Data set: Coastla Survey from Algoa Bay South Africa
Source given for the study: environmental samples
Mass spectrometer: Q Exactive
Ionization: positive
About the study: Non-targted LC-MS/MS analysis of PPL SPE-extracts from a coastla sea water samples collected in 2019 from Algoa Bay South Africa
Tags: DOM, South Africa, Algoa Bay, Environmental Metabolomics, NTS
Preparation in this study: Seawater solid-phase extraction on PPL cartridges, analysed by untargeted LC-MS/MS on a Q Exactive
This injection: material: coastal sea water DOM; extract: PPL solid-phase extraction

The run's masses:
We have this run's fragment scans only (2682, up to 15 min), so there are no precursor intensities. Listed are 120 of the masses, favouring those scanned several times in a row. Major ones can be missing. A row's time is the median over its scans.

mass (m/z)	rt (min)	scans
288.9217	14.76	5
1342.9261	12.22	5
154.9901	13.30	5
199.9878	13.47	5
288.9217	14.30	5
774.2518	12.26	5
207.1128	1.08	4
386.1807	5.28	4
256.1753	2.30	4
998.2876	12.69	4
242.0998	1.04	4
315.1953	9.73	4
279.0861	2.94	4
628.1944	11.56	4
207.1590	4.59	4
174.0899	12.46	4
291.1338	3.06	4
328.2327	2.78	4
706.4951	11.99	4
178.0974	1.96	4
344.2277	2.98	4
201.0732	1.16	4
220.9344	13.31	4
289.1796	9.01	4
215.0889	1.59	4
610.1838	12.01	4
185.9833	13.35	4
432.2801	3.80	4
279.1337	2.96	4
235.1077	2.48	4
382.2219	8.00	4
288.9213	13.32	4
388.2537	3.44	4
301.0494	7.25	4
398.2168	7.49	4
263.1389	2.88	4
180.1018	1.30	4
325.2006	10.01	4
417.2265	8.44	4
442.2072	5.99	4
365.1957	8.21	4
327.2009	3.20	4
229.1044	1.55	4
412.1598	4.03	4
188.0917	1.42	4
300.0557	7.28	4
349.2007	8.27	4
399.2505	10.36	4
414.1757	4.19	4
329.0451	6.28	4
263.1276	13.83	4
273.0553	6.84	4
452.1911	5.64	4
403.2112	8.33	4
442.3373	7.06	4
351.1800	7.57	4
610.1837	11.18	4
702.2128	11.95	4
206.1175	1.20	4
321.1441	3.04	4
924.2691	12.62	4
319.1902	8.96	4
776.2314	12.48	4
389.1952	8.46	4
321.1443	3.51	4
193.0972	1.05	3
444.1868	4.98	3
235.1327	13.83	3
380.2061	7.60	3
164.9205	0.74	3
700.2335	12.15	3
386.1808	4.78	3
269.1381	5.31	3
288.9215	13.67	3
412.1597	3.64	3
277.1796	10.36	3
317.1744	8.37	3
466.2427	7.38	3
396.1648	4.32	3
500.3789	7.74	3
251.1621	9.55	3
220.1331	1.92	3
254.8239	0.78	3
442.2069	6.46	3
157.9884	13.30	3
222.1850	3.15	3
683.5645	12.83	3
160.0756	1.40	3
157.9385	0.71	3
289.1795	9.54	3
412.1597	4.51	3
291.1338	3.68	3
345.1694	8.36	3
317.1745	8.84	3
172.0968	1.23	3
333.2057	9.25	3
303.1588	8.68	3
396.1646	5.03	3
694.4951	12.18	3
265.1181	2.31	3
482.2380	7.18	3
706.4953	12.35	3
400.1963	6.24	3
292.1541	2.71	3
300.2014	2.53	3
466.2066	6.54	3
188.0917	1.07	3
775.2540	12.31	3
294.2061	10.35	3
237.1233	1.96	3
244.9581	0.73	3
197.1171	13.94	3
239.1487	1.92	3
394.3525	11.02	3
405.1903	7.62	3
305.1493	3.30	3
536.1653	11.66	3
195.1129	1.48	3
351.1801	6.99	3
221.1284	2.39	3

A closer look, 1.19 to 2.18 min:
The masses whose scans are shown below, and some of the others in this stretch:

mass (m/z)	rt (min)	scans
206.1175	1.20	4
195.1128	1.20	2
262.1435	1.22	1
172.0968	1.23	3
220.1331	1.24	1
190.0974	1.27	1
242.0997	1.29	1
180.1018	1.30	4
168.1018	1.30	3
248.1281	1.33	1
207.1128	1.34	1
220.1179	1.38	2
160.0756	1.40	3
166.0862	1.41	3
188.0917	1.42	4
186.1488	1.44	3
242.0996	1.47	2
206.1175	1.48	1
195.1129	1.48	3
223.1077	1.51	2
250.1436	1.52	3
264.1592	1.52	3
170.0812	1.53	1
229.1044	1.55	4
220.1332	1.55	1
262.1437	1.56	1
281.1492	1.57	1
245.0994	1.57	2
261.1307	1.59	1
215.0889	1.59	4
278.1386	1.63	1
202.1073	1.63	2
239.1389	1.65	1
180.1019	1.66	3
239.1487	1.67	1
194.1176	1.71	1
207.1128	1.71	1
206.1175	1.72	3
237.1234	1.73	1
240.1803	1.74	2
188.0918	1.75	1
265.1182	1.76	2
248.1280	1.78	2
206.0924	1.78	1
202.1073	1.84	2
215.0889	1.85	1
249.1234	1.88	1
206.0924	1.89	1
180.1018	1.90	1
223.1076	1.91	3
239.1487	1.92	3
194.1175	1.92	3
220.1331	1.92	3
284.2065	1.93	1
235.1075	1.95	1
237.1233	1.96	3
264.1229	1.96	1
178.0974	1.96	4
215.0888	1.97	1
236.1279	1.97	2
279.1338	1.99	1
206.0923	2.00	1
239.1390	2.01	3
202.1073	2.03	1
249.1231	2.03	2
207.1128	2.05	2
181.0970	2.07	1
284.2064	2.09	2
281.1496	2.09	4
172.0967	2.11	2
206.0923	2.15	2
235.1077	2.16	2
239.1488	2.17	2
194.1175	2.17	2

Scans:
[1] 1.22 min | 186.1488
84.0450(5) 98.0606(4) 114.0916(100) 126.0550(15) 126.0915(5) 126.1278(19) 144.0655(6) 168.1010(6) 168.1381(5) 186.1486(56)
Ion C10H20NO2+, likely [M+H]+ of C10H19NO2; structure open. Confidence 0.77.
Peaks: 84.0450 C4H6NO+ (loss of C6H14O); 98.0606 C5H8NO+ (loss of C5H12O); 114.0916 C6H12NO+ (loss of C4H8O); 126.0915 C7H12NO+ (loss of C3H8O); 126.1278 C8H16N+ (loss of C2H4O2); 168.1381 C10H18NO+ (loss of H2O); 186.1486 C10H20NO2+ (precursor)

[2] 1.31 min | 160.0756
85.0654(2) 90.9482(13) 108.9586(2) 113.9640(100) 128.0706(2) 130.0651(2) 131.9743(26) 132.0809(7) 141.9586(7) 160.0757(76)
Best ion formula, uncertain: C10H10NO+. May be an in-source fragment. Some main peaks are unassigned, so the spectrum may be mixed.

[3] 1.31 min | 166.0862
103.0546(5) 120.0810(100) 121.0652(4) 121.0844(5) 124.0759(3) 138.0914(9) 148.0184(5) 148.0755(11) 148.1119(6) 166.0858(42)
Composition C9H12NO2+; not identified further. Confidence 1.00. Likely class: Carboxylic acids and derivatives.
Peaks: 103.0546 C8H7+ (loss of CH5NO2); 120.0810 C8H10N+ (loss of CH2O2); 121.0652 C8H9O+ (loss of CH3NO); 138.0914 C8H12NO+ (loss of CO); 148.0755 C9H10NO+ (loss of H2O); 166.0858 C9H12NO2+ (precursor)

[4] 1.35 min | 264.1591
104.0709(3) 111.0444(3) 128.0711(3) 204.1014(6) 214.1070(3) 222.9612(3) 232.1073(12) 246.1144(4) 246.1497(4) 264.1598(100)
Best ion formula, uncertain: C15H22NO3+. Confidence 0.85.
Peaks: 104.0709 C4H10NO2+ (loss of C11H12O); 111.0444 C6H7O2+ (loss of C9H15NO); 128.0711 C6H10NO2+ (loss of C9H12O); 204.1014 C12H14NO2+ (loss of C3H8O); 246.1497 C15H20NO2+ (loss of H2O); 264.1598 C15H22NO3+ (precursor)

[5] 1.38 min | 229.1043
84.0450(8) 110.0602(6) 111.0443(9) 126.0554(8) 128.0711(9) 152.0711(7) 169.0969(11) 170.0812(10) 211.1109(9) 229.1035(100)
Low-mass fragments fit 170.0812 C8H12NO3+, 169.0969 C8H13N2O2+, 152.0711 C8H10NO2+, 110.0602 C6H8NO+. No formula scored well. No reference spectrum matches.

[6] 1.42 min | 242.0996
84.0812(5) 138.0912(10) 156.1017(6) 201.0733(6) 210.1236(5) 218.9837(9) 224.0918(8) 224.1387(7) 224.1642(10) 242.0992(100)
Best ion formula, uncertain: C9H17NNaO5+. Another ion of the same compound would help confirm this.

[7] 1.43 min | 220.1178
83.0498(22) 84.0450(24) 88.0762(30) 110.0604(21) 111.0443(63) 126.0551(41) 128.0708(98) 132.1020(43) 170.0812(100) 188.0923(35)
Ion C9H18NO5+, likely [M+H]+ of C9H17NO5; structure open. Confidence 0.99. Likely class: Organooxygen compounds.
Peaks: 83.0498 C5H7O+ (loss of C4H11NO4); 84.0450 C4H6NO+ (loss of C5H12O4); 88.0762 C4H10NO+ (loss of C5H8O4); 110.0604 C6H8NO+; 111.0443 C6H7O2+; 126.0551 C6H8NO2+; 128.0708 C6H10NO2+ (loss of C3H8O3); 132.1020 C6H14NO2+ (loss of C3H4O3); 170.0812 C8H12NO3+; 188.0923 C8H14NO4+ (loss of CH4O)

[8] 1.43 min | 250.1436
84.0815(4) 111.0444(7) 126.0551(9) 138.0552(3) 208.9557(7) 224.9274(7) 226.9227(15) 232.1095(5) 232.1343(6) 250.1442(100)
Best ion formula, uncertain: C14H20NO3+. Confidence 0.80.
Peaks: 84.0815 C5H10N+ (loss of C9H10O3); 111.0444 C6H7O2+ (loss of C8H13NO); 126.0551 C6H8NO2+ (loss of C8H12O); 138.0552 C7H8NO2+ (loss of C7H12O); 232.1095 C14H16O3+•; 250.1442 C14H20NO3+ (precursor)

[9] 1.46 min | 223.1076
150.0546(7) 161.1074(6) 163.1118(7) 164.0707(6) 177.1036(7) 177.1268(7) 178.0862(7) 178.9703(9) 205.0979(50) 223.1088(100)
Ion C11H15N2O3+, likely [M+H]+ of C11H14N2O3; structure open. Confidence 0.76.
Peaks: 150.0546 C8H8NO2+ (loss of C3H7NO); 164.0707 C9H10NO2+ (loss of C2H5NO); 178.0862 C10H12NO2+ (loss of CH3NO); 205.0979 C11H13N2O2+ (loss of H2O); 223.1088 C11H15N2O3+ (precursor)

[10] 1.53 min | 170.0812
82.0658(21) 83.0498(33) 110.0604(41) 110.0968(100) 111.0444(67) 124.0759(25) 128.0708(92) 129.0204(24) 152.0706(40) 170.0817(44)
Composition C8H12NO3+; not identified further. Confidence 1.00.
Peaks: 82.0658 C5H8N+ (loss of C3H4O3); 83.0498 C5H7O+ (loss of C3H5NO2); 110.0604 C6H8NO+ (loss of C2H4O2); 111.0444 C6H7O2+ (loss of C2H5NO); 124.0759 C7H10NO+ (loss of CH2O2); 128.0708 C6H10NO2+ (loss of C2H2O); 152.0706 C8H10NO2+ (loss of H2O); 170.0817 C8H12NO3+ (precursor)

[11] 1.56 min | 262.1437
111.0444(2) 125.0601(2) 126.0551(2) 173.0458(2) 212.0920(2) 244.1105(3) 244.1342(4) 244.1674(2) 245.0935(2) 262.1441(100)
Composition C15H20NO3+; not identified further. Confidence 0.97.
Peaks: 111.0444 C6H7O2+ (loss of C9H13NO); 125.0601 C7H9O2+ (loss of C8H11NO); 126.0551 C6H8NO2+ (loss of C9H12O); 244.1342 C15H18NO2+ (loss of H2O); 262.1441 C15H20NO3+ (precursor)

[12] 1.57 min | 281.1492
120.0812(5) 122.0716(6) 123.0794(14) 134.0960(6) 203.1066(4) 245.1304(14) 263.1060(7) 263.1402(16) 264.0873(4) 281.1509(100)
Composition C14H21N2O4+; not identified further. A better scan would help confirm this. Confidence 0.93.
Peaks: 120.0812 C8H10N+ (loss of C6H11NO4); 134.0960 C9H12N+ (loss of C5H9NO4); 203.1066 C13H15O2+ (loss of CH6N2O2); 281.1509 C14H21N2O4+ (precursor)

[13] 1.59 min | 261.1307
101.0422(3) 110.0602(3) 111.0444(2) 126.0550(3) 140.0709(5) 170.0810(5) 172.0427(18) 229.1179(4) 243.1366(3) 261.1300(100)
Low-mass fragments fit 140.0709 C7H10NO2+, 126.0550 C6H8NO2+, 110.0602 C6H8NO+. No formula scored well. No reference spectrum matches.

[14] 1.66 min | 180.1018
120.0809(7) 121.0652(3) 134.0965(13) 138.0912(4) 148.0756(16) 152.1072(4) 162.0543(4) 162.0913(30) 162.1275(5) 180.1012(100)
Ion C10H14NO2+, likely [M+H]+ of C10H13NO2; structure open. Confidence 0.84.
Peaks: 120.0809 C8H10N+ (loss of C2H4O2); 121.0652 C8H9O+ (loss of C2H5NO); 134.0965 C9H12N+ (loss of CH2O2); 138.0912 C8H12NO+ (loss of C2H2O); 148.0756 C9H10NO+ (loss of CH4O); 152.1072 C9H14NO+ (loss of CO); 162.0913 C10H12NO+ (loss of H2O); 180.1012 C10H14NO2+ (precursor)

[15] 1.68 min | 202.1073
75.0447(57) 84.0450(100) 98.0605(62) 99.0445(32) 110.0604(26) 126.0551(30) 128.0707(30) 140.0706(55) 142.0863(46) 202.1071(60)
Composition C9H16NO4+; not identified further. Confidence 1.00.
Peaks: 75.0447 C3H7O2+ (loss of C6H9NO2); 84.0450 C4H6NO+ (loss of C5H10O3); 98.0605 C5H8NO+ (loss of C4H8O3); 99.0445 C5H7O2+ (loss of C4H9NO2); 110.0604 C6H8NO+ (loss of C3H8O3); 126.0551 C6H8NO2+ (loss of C3H8O2); 128.0707 C6H10NO2+ (loss of C3H6O2); 140.0706 C7H10NO2+ (loss of C2H6O2); 142.0863 C7H12NO2+ (loss of C2H4O2); 202.1071 C9H16NO4+ (precursor)

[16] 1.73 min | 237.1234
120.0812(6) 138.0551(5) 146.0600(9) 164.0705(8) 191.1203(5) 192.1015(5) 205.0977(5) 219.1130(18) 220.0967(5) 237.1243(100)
Composition C12H17N2O3+; not identified further. Confidence 1.00.
Peaks: 120.0812 C8H10N+ (loss of C4H7NO3); 138.0551 C7H8NO2+ (loss of C5H9NO); 146.0600 C9H8NO+ (loss of C3H9NO2); 164.0705 C9H10NO2+ (loss of C3H7NO); 192.1015 C11H14NO2+ (loss of CH3NO); 205.0977 C11H13N2O2+ (loss of CH4O); 219.1130 C12H15N2O2+ (loss of H2O); 220.0967 C12H14NO3+ (loss of NH3); 237.1243 C12H17N2O3+ (precursor)

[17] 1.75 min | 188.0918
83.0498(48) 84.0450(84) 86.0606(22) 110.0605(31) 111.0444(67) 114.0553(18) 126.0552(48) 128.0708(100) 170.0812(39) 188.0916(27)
Composition C8H14NO4+; not identified further. Confidence 1.00. Likely class: Organooxygen compounds.
Peaks: 83.0498 C5H7O+ (loss of C3H7NO3); 84.0450 C4H6NO+ (loss of C4H8O3); 86.0606 C4H8NO+ (loss of C4H6O3); 110.0605 C6H8NO+ (loss of C2H6O3); 111.0444 C6H7O2+ (loss of C2H7NO2); 114.0553 C5H8NO2+ (loss of C3H6O2); 126.0552 C6H8NO2+ (loss of C2H6O2); 128.0708 C6H10NO2+ (loss of C2H4O2); 170.0812 C8H12NO3+ (loss of H2O); 188.0916 C8H14NO4+ (precursor)

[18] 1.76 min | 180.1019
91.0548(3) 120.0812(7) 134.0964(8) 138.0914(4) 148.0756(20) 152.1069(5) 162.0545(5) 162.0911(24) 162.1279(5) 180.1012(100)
Composition C10H14NO2+; not identified further. Confidence 1.00.
Peaks: 91.0548 C7H7+ (loss of C3H7NO2); 120.0812 C8H10N+ (loss of C2H4O2); 134.0964 C9H12N+ (loss of CH2O2); 138.0914 C8H12NO+ (loss of C2H2O); 148.0756 C9H10NO+ (loss of CH4O); 152.1069 C9H14NO+ (loss of CO); 162.0911 C10H12NO+ (loss of H2O); 180.1012 C10H14NO2+ (precursor)

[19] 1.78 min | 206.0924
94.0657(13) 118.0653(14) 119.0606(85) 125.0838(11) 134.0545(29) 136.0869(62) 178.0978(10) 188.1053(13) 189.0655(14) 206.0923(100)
Composition C10H12N3O2+; not identified further. Confidence 0.99.
Peaks: 94.0657 C6H8N+ (loss of C4H4N2O2); 118.0653 C8H8N+ (loss of C2H4N2O2); 119.0606 C7H7N2+ (loss of C3H5NO2); 136.0869 C7H10N3+ (loss of C3H2O2); 178.0978 C9H12N3O+ (loss of CO); 189.0655 C10H9N2O2+ (loss of NH3); 206.0923 C10H12N3O2+ (precursor)

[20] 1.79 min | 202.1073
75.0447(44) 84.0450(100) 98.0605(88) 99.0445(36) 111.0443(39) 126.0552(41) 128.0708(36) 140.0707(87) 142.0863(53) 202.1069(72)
Composition C9H16NO4+; not identified further. Confidence 1.00.
Peaks: 75.0447 C3H7O2+ (loss of C6H9NO2); 84.0450 C4H6NO+ (loss of C5H10O3); 98.0605 C5H8NO+ (loss of C4H8O3); 99.0445 C5H7O2+ (loss of C4H9NO2); 111.0443 C6H7O2+ (loss of C3H9NO2); 126.0552 C6H8NO2+ (loss of C3H8O2); 128.0708 C6H10NO2+ (loss of C3H6O2); 140.0707 C7H10NO2+ (loss of C2H6O2); 142.0863 C7H12NO2+ (loss of C2H4O2); 202.1069 C9H16NO4+ (precursor)

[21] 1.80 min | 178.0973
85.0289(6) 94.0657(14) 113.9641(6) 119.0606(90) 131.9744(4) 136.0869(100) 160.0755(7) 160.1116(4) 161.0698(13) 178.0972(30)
Ion C9H12N3O+, likely [M+H]+ of C9H11N3O; structure open. Confidence 0.93.
Peaks: 94.0657 C6H8N+ (loss of C3H4N2O); 119.0606 C7H7N2+ (loss of C2H5NO); 136.0869 C7H10N3+ (loss of C2H2O); 178.0972 C9H12N3O+ (precursor)

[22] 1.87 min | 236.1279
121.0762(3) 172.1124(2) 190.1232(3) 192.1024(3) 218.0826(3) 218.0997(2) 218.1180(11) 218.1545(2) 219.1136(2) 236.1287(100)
Composition C13H18NO3+; not identified further. Confidence 0.99.
Peaks: 172.1124 C12H14N+ (loss of CH2O2 + H2O); 190.1232 C12H16NO+ (loss of CH2O2); 192.1024 C11H14NO2+ (loss of C2H4O); 218.1180 C13H16NO2+ (loss of H2O); 236.1287 C13H18NO3+ (precursor)

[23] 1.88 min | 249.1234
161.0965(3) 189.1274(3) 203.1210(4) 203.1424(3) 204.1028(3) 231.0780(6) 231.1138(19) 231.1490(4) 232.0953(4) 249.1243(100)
Composition C13H17N2O3+; not identified further. Confidence 0.99.
Peaks: 204.1028 C12H14NO2+ (loss of CH3NO); 231.1138 C13H15N2O2+ (loss of H2O); 249.1243 C13H17N2O3+ (precursor)

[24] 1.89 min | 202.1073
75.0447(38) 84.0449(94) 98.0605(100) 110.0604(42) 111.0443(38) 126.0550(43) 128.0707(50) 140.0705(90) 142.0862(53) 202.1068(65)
Composition C9H16NO4+; not identified further. Confidence 1.00.
Peaks: 75.0447 C3H7O2+ (loss of C6H9NO2); 84.0449 C4H6NO+ (loss of C5H10O3); 98.0605 C5H8NO+ (loss of C4H8O3); 110.0604 C6H8NO+ (loss of C3H8O3); 111.0443 C6H7O2+ (loss of C3H9NO2); 126.0550 C6H8NO2+ (loss of C3H8O2); 128.0707 C6H10NO2+ (loss of C3H6O2); 140.0705 C7H10NO2+ (loss of C2H6O2); 142.0862 C7H12NO2+ (loss of C2H4O2); 202.1068 C9H16NO4+ (precursor)

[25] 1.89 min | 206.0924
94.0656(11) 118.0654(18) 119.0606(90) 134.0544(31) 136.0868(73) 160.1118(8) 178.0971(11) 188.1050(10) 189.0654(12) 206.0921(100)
Composition C10H12N3O2+; not identified further. Confidence 0.99.
Peaks: 94.0656 C6H8N+ (loss of C4H4N2O2); 118.0654 C8H8N+ (loss of C2H4N2O2); 119.0606 C7H7N2+ (loss of C3H5NO2); 136.0868 C7H10N3+ (loss of C3H2O2); 178.0971 C9H12N3O+ (loss of CO); 189.0654 C10H9N2O2+ (loss of NH3); 206.0921 C10H12N3O2+ (precursor)

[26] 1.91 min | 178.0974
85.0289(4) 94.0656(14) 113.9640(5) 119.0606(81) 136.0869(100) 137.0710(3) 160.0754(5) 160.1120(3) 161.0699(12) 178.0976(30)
Ion C9H12N3O+, likely [M+H]+ of C9H11N3O; structure open. Confidence 0.93.
Peaks: 94.0656 C6H8N+ (loss of C3H4N2O); 119.0606 C7H7N2+ (loss of C2H5NO); 136.0869 C7H10N3+ (loss of C2H2O); 178.0976 C9H12N3O+ (precursor)

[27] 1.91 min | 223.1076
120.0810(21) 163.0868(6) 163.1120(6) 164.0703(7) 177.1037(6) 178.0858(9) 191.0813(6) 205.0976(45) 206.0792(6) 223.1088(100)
Ion C11H15N2O3+, likely [M+H]+ of C11H14N2O3; structure open. Confidence 0.72.
Peaks: 120.0810 C8H10N+ (loss of C3H5NO3); 163.0868 C9H11N2O+ (loss of C2H4O2); 164.0703 C9H10NO2+ (loss of C2H5NO); 178.0858 C10H12NO2+ (loss of CH3NO); 191.0813 C10H11N2O2+ (loss of CH4O); 205.0976 C11H13N2O2+ (loss of H2O); 223.1088 C11H15N2O3+ (precursor)

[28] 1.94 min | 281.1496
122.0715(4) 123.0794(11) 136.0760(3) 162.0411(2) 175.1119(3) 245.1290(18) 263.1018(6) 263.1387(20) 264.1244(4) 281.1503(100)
Composition C14H21N2O4+; not identified further. Confidence 1.00.
Peaks: 136.0760 C8H10NO+ (loss of C6H11NO3); 175.1119 C12H15O+ (loss of C2H6N2O3); 245.1290 C14H17N2O2+ (loss of 2 H2O); 263.1387 C14H19N2O3+ (loss of H2O); 281.1503 C14H21N2O4+ (precursor)

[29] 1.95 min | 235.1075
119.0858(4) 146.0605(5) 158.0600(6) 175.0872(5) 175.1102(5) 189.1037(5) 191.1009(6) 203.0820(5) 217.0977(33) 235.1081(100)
Composition C12H15N2O3+; not identified further. Confidence 1.00.
Peaks: 119.0858 C9H11+ (loss of C3H4N2O3); 146.0605 C9H8NO+ (loss of C3H7NO2); 158.0600 C10H8NO+ (loss of C2H7NO2); 175.0872 C10H11N2O+ (loss of C2H4O2); 203.0820 C11H11N2O2+ (loss of CH4O); 217.0977 C12H13N2O2+ (loss of H2O); 235.1081 C12H15N2O3+ (precursor)

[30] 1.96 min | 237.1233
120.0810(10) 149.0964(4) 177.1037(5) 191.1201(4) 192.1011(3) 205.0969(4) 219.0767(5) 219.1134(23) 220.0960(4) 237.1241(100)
Composition C12H17N2O3+; not identified further. Confidence 1.00.
Peaks: 120.0810 C8H10N+ (loss of C4H7NO3); 192.1011 C11H14NO2+ (loss of CH3NO); 205.0969 C11H13N2O2+ (loss of CH4O); 219.1134 C12H15N2O2+ (loss of H2O); 220.0960 C12H14NO3+ (loss of NH3); 237.1241 C12H17N2O3+ (precursor)

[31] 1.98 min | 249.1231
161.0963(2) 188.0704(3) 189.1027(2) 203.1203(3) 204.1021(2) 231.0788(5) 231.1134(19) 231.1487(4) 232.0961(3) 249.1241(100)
Composition C13H17N2O3+; not identified further. Confidence 0.97.
Possible structures for C13H16N2O3 [M+H]+ (probability): 0.13 CC(NCCc1c[nH]c2ccc(O)cc12)C(=O)O; 0.03 COc1ccc2[nH]cc(CC(=O)OCCN)c2c1 (in silico); 0.84 other
Peaks: 188.0704 C11H10NO2+ (loss of C2H7NO); 189.1027 C11H13N2O+ (loss of C2H4O2); 204.1021 C12H14NO2+ (loss of CH3NO); 231.1134 C13H15N2O2+ (loss of H2O); 232.0961 C13H14NO3+ (loss of NH3); 249.1241 C13H17N2O3+ (precursor)

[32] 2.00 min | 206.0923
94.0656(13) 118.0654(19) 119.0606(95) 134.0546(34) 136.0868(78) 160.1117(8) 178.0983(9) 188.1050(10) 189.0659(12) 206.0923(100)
Composition C10H12N3O2+; not identified further. Confidence 0.99.
Peaks: 94.0656 C6H8N+ (loss of C4H4N2O2); 118.0654 C8H8N+ (loss of C2H4N2O2); 119.0606 C7H7N2+ (loss of C3H5NO2); 136.0868 C7H10N3+ (loss of C3H2O2); 178.0983 C9H12N3O+ (loss of CO); 189.0659 C10H9N2O2+ (loss of NH3); 206.0923 C10H12N3O2+ (precursor)

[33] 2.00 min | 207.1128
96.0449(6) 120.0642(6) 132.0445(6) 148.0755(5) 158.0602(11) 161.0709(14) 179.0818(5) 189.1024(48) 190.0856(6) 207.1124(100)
Ion C11H15N2O2+, likely [M+H]+ of C11H14N2O2; structure open. Confidence 0.75.
Peaks: 96.0449 C5H6NO+ (loss of C6H9NO); 132.0445 C8H6NO+ (loss of C3H9NO); 148.0755 C9H10NO+ (loss of C2H5NO); 158.0602 C10H8NO+; 161.0709 C9H9N2O+ (loss of C2H6O); 179.0818 C9H11N2O2+ (loss of C2H4); 189.1024 C11H13N2O+ (loss of H2O); 190.0856 C11H12NO2+ (loss of NH3); 207.1124 C11H15N2O2+ (precursor)

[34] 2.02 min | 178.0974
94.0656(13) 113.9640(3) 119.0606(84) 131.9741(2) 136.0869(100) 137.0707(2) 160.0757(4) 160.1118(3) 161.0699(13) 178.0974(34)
Ion C9H12N3O+, likely [M+H]+ of C9H11N3O; structure open. Confidence 0.93.
Peaks: 94.0656 C6H8N+ (loss of C3H4N2O); 119.0606 C7H7N2+ (loss of C2H5NO); 136.0869 C7H10N3+ (loss of C2H2O); 178.0974 C9H12N3O+ (precursor)

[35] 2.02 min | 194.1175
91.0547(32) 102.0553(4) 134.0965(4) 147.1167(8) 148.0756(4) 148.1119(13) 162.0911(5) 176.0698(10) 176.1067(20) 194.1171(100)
Ion C11H16NO2+, likely [M+H]+ of C11H15NO2; structure open. Confidence 0.84.
Peaks: 91.0547 C7H7+ (loss of C4H9NO2); 102.0553 C4H8NO2+ (loss of C7H8); 134.0965 C9H12N+ (loss of C2H4O2); 148.0756 C9H10NO+ (loss of C2H6O); 148.1119 C10H14N+ (loss of CH2O2); 162.0911 C10H12NO+ (loss of CH4O); 176.1067 C11H14NO+ (loss of H2O); 194.1171 C11H16NO2+ (precursor)

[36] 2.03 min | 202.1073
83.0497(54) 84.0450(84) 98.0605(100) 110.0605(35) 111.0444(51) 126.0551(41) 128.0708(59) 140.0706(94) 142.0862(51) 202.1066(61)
Composition C9H16NO4+; not identified further. Confidence 1.00.
Peaks: 83.0497 C5H7O+ (loss of C4H9NO3); 84.0450 C4H6NO+ (loss of C5H10O3); 98.0605 C5H8NO+ (loss of C4H8O3); 110.0605 C6H8NO+ (loss of C3H8O3); 111.0444 C6H7O2+ (loss of C3H9NO2); 126.0551 C6H8NO2+ (loss of C3H8O2); 128.0708 C6H10NO2+ (loss of C3H6O2); 140.0706 C7H10NO2+ (loss of C2H6O2); 142.0862 C7H12NO2+ (loss of C2H4O2); 202.1066 C9H16NO4+ (precursor)

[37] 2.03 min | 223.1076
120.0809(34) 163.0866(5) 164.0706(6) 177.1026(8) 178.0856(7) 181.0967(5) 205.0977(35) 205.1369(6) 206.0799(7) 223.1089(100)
Ion C11H15N2O3+, likely [M+H]+ of C11H14N2O3; structure open. Confidence 0.71.
Peaks: 120.0809 C8H10N+ (loss of C3H5NO3); 163.0866 C9H11N2O+ (loss of C2H4O2); 164.0706 C9H10NO2+ (loss of C2H5NO); 177.1026 C10H13N2O+ (loss of CH2O2); 178.0856 C10H12NO2+ (loss of CH3NO); 181.0967 C9H13N2O2+ (loss of C2H2O); 205.0977 C11H13N2O2+ (loss of H2O); 223.1089 C11H15N2O3+ (precursor)

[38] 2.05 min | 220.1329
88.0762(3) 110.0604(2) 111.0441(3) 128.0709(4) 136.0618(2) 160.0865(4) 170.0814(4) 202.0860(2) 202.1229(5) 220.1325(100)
Composition C13H18NO2+; not identified further. Confidence 0.94.
Peaks: 88.0762 C4H10NO+ (loss of C9H8O); 110.0604 C6H8NO+ (loss of C7H10O); 111.0441 C6H7O2+ (loss of C7H11N); 128.0709 C6H10NO2+ (loss of C7H8); 202.1229 C13H16NO+ (loss of H2O); 220.1325 C13H18NO2+ (precursor)

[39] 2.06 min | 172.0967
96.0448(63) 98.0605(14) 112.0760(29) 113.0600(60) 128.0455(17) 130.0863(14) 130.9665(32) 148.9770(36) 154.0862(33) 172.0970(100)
Composition C8H14NO3+; not identified further. Confidence 0.99.
Peaks: 96.0448 C5H6NO+ (loss of C3H8O2); 98.0605 C5H8NO+ (loss of C3H6O2); 112.0760 C6H10NO+ (loss of C2H4O2); 113.0600 C6H9O2+ (loss of C2H5NO); 130.0863 C6H12NO2+ (loss of C2H2O); 154.0862 C8H12NO2+ (loss of H2O); 172.0970 C8H14NO3+ (precursor)

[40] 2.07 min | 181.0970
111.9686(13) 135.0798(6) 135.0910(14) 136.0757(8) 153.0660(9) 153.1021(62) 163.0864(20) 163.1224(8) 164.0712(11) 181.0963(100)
Composition C9H13N2O2+; not identified further. Confidence 1.00.
Peaks: 136.0757 C8H10NO+ (loss of CH3NO); 153.0660 C7H9N2O2+ (loss of C2H4); 153.1021 C8H13N2O+ (loss of CO); 163.0864 C9H11N2O+ (loss of H2O); 164.0712 C9H10NO2+ (loss of NH3); 181.0963 C9H13N2O2+ (precursor)

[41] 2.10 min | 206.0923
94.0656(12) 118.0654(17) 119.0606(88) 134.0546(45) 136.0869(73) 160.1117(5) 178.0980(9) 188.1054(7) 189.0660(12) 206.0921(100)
Composition C10H12N3O2+; not identified further. Confidence 0.99.
Peaks: 94.0656 C6H8N+ (loss of C4H4N2O2); 118.0654 C8H8N+ (loss of C2H4N2O2); 119.0606 C7H7N2+ (loss of C3H5NO2); 136.0869 C7H10N3+ (loss of C3H2O2); 178.0980 C9H12N3O+ (loss of CO); 189.0660 C10H9N2O2+ (loss of NH3); 206.0921 C10H12N3O2+ (precursor)

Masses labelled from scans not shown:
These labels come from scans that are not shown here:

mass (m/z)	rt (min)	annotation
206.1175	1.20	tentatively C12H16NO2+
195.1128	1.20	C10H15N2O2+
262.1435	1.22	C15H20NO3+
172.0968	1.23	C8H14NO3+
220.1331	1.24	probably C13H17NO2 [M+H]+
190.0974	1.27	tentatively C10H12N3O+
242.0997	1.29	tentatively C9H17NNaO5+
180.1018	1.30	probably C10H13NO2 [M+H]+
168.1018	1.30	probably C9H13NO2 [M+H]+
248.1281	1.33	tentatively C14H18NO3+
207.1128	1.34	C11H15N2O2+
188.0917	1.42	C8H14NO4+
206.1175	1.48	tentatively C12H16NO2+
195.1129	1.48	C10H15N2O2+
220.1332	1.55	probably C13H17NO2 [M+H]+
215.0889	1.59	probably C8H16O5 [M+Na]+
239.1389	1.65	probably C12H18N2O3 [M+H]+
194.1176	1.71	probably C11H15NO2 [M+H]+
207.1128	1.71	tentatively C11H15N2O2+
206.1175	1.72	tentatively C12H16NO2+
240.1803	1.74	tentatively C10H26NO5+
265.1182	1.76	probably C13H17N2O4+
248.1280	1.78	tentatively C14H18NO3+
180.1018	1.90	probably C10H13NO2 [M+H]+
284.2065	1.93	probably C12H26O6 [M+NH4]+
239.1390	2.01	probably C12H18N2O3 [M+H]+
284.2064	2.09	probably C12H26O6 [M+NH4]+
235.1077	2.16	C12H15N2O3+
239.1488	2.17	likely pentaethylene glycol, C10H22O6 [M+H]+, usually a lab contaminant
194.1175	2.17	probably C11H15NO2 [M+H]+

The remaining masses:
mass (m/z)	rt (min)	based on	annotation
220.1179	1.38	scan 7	probably C9H17NO5 [M+H]+
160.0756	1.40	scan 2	tentatively C10H10NO+ (the spectrum may be mixed)
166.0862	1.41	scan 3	C9H12NO2+
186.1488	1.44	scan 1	probably C10H19NO2 [M+H]+
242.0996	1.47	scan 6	tentatively C9H17NNaO5+
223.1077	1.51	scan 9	probably C11H14N2O3 [M+H]+
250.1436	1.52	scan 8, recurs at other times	tentatively C14H20NO3+ (perhaps background, or a peak's tail)
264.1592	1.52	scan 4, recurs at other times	tentatively C15H22NO3+ (perhaps background, or a peak's tail)
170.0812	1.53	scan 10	C8H12NO3+
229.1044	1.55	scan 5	not assigned
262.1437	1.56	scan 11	C15H20NO3+
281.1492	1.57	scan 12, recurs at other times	probably C14H21N2O4+ (perhaps background, or a peak's tail)
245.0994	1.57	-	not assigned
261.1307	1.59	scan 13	not assigned
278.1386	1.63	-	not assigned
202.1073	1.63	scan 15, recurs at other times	C9H16NO4+ (perhaps background, or a peak's tail)
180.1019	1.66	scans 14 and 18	probably C10H13NO2 [M+H]+
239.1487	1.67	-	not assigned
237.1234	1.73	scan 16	C12H17N2O3+
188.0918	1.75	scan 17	C8H14NO4+
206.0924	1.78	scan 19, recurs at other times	C10H12N3O2+ (perhaps background, or a peak's tail)
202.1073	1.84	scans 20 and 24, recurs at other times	C9H16NO4+ (perhaps background, or a peak's tail)
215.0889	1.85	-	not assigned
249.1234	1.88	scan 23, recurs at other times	C13H17N2O3+ (perhaps background, or a peak's tail)
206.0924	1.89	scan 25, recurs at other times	C10H12N3O2+ (perhaps background, or a peak's tail)
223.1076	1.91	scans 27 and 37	probably C11H14N2O3 [M+H]+
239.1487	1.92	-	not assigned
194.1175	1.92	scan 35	probably C11H15NO2 [M+H]+
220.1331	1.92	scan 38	C13H18NO2+
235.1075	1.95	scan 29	C12H15N2O3+
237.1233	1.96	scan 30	C12H17N2O3+
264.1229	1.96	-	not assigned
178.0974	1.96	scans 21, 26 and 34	probably C9H11N3O [M+H]+
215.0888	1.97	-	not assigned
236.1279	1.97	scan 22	C13H18NO3+
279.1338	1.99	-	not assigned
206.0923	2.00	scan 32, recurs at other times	C10H12N3O2+ (perhaps background, or a peak's tail)
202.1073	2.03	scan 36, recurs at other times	C9H16NO4+ (perhaps background, or a peak's tail)
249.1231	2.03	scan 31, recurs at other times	C13H17N2O3+ (perhaps background, or a peak's tail)
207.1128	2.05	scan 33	probably C11H14N2O2 [M+H]+
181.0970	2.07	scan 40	C9H13N2O2+
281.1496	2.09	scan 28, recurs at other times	C14H21N2O4+ (perhaps background, or a peak's tail)
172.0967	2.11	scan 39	C8H14NO3+
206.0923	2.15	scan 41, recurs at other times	C10H12N3O2+ (perhaps background, or a peak's tail)